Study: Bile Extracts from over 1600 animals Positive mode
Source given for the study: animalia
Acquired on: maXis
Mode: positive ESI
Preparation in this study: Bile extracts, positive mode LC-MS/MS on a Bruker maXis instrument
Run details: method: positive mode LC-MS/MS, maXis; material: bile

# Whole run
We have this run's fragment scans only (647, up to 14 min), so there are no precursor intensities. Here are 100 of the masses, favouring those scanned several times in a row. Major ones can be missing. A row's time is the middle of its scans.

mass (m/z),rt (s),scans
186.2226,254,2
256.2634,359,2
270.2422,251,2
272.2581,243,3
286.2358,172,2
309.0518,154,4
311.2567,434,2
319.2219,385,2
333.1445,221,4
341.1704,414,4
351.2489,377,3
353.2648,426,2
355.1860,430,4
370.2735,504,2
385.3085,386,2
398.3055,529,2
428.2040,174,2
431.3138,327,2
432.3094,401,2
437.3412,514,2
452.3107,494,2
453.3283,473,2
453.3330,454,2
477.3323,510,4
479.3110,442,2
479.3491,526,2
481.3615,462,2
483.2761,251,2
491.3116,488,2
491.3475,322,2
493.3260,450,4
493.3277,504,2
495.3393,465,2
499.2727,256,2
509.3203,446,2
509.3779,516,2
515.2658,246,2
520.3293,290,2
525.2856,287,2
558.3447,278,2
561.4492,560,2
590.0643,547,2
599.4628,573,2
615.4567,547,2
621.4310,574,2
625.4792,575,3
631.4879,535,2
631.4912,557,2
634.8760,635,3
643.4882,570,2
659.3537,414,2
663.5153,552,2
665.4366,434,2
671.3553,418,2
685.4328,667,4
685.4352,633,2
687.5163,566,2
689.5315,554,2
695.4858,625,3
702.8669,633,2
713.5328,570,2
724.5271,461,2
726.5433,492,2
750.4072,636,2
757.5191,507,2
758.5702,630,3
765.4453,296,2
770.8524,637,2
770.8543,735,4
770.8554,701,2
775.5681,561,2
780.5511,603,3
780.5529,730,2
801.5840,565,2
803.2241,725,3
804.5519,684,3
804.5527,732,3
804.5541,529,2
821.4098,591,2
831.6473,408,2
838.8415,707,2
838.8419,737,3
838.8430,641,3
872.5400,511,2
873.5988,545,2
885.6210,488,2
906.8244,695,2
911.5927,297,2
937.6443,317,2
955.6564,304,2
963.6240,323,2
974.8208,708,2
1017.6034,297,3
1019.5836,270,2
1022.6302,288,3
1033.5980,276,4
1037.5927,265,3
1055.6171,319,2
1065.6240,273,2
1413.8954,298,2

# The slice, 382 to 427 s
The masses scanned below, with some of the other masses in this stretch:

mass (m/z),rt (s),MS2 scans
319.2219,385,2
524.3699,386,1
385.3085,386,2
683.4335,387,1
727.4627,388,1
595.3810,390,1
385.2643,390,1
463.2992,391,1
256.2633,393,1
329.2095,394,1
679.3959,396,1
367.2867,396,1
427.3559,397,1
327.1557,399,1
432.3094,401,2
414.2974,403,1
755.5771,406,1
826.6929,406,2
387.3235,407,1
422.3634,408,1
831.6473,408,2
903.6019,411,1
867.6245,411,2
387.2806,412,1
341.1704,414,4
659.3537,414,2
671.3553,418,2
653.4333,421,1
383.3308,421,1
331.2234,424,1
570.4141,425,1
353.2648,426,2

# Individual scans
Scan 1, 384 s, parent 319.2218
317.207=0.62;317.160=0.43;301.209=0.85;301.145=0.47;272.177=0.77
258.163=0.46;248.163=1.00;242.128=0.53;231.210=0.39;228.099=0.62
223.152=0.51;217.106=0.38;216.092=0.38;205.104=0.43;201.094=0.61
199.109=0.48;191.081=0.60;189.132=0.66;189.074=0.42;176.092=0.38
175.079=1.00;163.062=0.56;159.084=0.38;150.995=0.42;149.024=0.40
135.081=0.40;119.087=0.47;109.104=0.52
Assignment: Composition C18H32NaO3+; not identified further. Another ion of the same compound would help confirm this.

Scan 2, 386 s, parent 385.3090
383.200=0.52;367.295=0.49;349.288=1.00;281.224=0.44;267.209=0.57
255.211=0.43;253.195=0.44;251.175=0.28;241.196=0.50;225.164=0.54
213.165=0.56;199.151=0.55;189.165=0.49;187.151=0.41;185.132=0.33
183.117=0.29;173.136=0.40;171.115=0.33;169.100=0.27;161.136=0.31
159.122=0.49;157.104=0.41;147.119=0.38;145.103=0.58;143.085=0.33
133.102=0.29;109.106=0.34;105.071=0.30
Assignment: Composition C26H41O2+; not identified further. Likely class: Steroids and steroid derivatives.

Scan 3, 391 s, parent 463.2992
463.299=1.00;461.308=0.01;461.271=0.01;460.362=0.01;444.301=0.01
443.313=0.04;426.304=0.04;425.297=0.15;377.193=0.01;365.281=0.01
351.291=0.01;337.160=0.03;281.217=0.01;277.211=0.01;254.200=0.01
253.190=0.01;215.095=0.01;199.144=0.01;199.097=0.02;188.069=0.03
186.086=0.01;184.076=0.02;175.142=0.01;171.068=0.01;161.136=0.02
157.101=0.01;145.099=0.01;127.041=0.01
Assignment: Tentative composition C25H44NaO6+. Another ion of the same compound would help confirm this.

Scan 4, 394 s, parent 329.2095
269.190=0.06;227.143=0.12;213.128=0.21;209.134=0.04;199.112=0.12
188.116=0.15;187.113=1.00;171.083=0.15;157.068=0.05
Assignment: Tentatively methyl 7-oxodehydroabietate, COC(=O)C1(C)CCCC2(C)c3ccc(C(C)C)cc3C(=O)CC12 (C21H28O3, [M+H]+). Likely class: Prenol lipids.
Chance of each structure for C21H28O3 [M+H]+:
  54% methyl 7-oxodehydroabietate, COC(=O)C1(C)CCCC2(C)c3ccc(C(C)C)cc3C(=O)CC12
  4% Cc1c(C(C)C)ccc2c1C(=O)CC1C(C)(C(=O)O)CCCC21C
  42% other

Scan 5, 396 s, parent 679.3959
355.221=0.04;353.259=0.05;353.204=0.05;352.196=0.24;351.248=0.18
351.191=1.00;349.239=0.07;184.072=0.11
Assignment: Comes out with scan 4, and the two masses fit one molecule, C21H28O3, as [M+H]+ there and [2M+Na]+ here. The ion is then C42H56NaO6+.

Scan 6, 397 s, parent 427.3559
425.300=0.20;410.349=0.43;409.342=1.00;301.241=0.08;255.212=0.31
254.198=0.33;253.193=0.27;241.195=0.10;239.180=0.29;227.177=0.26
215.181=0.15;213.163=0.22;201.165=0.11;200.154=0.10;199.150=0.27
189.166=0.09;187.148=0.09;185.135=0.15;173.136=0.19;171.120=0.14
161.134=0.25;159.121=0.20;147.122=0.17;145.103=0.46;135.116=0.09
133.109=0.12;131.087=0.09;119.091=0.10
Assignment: Composition C29H47O2+; not identified further. Likely class: Steroids and steroid derivatives.

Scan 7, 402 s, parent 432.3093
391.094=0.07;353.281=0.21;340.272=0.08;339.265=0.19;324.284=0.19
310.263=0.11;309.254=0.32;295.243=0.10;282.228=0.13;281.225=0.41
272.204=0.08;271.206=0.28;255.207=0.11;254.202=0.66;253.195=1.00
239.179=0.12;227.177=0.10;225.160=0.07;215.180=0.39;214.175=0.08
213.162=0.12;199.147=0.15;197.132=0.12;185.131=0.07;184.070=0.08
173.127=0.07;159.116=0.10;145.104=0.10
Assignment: Composition C26H42NO4+; not identified further. A better scan would help confirm this.

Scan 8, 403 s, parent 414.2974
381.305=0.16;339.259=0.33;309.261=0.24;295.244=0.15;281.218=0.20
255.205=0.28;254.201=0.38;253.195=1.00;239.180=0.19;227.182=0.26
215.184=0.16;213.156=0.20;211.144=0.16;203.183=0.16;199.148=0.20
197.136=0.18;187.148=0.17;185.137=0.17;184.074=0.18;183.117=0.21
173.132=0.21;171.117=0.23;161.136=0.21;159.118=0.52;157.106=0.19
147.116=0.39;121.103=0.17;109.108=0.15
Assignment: Peaks explained: 253.195 C19H25+, 147.116 C11H15+. Tentative composition C26H40NO3+.

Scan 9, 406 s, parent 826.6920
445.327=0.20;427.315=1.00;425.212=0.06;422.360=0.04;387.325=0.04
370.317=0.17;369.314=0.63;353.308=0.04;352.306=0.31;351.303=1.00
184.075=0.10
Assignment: Tentative composition C52H92NO6+. Another ion of the same compound would help confirm this.

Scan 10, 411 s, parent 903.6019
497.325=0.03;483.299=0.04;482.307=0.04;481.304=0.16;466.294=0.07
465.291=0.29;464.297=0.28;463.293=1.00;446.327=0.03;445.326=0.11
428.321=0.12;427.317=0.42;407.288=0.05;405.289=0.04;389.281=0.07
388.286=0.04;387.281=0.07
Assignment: Tentative composition C52H84N2NaO9+. Another ion of the same compound would help confirm this.

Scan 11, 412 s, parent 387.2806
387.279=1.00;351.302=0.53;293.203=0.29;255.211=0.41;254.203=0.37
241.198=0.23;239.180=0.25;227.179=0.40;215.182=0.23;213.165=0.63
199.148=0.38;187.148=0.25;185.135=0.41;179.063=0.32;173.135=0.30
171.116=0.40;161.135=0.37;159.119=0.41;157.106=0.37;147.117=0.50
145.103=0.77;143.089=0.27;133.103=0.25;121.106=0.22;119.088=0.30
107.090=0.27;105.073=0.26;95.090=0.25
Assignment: Losses from the precursor: HCl to 351.302. Low-mass fragments fit 147.117 C11H15+.

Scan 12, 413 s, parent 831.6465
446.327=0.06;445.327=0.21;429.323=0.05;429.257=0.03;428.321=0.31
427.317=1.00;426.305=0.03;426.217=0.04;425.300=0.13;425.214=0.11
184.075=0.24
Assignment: Tentative composition C52H88NaO6+.

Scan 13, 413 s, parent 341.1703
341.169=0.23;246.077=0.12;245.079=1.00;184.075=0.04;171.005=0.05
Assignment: Tentatively CCCCOC(=O)c1ccccc1C(=O)OC1(C)CCCCC1 or a related isomer (C19H26O4, [M+Na]+).
Chance of each structure for C19H26O4 [M+Na]+:
  42% CCCCOC(=O)c1ccccc1C(=O)OC1(C)CCCCC1
  11% CC(C)COC(=O)c1ccccc1C(=O)OC1(C)CCCCC1
  7% CCCCOC(=O)c1ccccc1C(=O)OC(C)C1CCCC1
  40% other

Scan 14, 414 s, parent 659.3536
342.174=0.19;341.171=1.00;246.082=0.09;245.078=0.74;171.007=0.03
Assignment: Comes out with scan 13, and the two masses fit one molecule, C19H26O4, as [M+Na]+ there and [2M+Na]+ here. So this ion is probably C38H52NaO8+.

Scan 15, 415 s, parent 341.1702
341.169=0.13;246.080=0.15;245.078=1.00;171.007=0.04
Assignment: Tentatively CCCCOC(=O)c1ccccc1C(=O)OC1(C)CCCCC1 or a related isomer (C19H26O4, [M+Na]+).
Chance of each structure for C19H26O4 [M+Na]+:
  42% CCCCOC(=O)c1ccccc1C(=O)OC1(C)CCCCC1
  11% CC(C)COC(=O)c1ccccc1C(=O)OC1(C)CCCCC1
  7% CCCCOC(=O)c1ccccc1C(=O)OC(C)C1CCCC1
  40% other

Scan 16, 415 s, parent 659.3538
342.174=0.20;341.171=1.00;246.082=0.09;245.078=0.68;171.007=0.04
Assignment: Appears at about the same time as scan 13, and together they fit one molecule, C19H26O4, as [M+Na]+ there and [2M+Na]+ here. The ion is then C38H52NaO8+.

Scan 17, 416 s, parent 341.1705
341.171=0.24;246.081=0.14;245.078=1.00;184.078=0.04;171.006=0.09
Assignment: Tentatively CCCCOC(=O)c1ccccc1C(=O)OC1(C)CCCCC1 or a related isomer (C19H26O4, [M+Na]+).
Chance of each structure for C19H26O4 [M+Na]+:
  42% CCCCOC(=O)c1ccccc1C(=O)OC1(C)CCCCC1
  11% CC(C)COC(=O)c1ccccc1C(=O)OC1(C)CCCCC1
  7% CCCCOC(=O)c1ccccc1C(=O)OC(C)C1CCCC1
  40% other

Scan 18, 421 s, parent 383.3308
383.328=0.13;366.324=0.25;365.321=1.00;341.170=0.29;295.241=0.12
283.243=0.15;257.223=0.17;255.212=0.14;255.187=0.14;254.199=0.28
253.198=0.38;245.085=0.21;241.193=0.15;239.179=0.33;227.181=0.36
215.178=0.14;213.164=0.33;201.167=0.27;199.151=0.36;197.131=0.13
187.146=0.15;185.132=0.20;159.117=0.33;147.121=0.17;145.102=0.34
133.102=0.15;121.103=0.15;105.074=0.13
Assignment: Losses from the precursor: H2O to 365.321. Ion C27H43O+, likely [M+H-2H2O]+ of C27H46O3; structure open. Likely class: Steroids and steroid derivatives.

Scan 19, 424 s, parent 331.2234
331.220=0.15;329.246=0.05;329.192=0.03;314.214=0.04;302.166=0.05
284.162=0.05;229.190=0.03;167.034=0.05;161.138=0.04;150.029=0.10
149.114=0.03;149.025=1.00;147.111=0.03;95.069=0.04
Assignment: Tentative composition C19H32NaO3+. Another ion of the same compound would help confirm this.

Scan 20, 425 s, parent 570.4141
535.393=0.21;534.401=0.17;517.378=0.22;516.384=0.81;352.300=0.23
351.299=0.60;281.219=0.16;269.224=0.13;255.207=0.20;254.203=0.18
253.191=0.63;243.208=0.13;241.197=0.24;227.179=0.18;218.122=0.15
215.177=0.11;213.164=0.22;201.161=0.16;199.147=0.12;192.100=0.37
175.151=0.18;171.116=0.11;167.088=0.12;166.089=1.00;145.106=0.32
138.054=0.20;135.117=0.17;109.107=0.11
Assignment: Losses from the precursor: 3 H2O to 516.384. Tentative composition C28H61NO8P+. Another ion of the same compound would help confirm this.

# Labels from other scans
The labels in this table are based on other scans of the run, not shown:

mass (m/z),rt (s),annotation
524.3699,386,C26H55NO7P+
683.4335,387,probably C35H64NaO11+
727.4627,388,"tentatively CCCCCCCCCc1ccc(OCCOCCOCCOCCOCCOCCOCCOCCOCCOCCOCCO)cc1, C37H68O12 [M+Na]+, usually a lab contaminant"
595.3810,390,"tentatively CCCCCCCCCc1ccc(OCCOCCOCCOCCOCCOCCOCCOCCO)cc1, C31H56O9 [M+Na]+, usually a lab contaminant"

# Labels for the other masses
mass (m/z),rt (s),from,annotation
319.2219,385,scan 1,probably C18H32NaO3+
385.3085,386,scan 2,C26H41O2+
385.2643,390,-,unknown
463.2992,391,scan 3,tentatively C25H44NaO6+
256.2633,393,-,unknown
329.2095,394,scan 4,"tentatively methyl 7-oxodehydroabietate, C21H28O3 [M+H]+"
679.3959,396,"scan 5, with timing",probably [2M+Na]+ of the molecule that gives 329.2095 (tentatively methyl 7-oxodehydroabietate)
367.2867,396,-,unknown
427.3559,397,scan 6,C29H47O2+
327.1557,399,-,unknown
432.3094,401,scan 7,probably C26H42NO4+
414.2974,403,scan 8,tentatively C26H40NO3+
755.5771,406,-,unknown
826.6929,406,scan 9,tentatively C52H92NO6+
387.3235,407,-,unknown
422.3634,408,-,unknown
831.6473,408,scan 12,tentatively C52H88NaO6+
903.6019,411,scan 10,tentatively C52H84N2NaO9+
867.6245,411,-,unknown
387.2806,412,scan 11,unknown
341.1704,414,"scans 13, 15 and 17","tentatively CCCCOC(=O)c1ccccc1C(=O)OC1(C)CCCCC1 or an isomer, C19H26O4 [M+Na]+"
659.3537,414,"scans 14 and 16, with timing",probably [2M+Na]+ of the molecule that gives 341.1704 (tentatively CCCCOC(=O)c1ccccc1C(=O)OC1(C)CCCCC1 or an isomer)
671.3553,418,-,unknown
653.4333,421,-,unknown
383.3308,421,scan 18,probably C27H46O3 [M+H-2H2O]+
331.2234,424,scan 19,tentatively C19H32NaO3+
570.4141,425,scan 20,tentatively C28H61NO8P+
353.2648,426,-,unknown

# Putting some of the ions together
- At 394 s, 2 masses probably come from one molecule, tentatively methyl 7-oxodehydroabietate (C21H28O3): 329.2095 [M+H]+ and 679.3959 [2M+Na]+.
- At 414 s, 2 masses probably come from one molecule, tentatively CCCCOC(=O)c1ccccc1C(=O)OC1(C)CCCCC1 or an isomer (C19H26O4): 341.1704 [M+Na]+ and 659.3537 [2M+Na]+.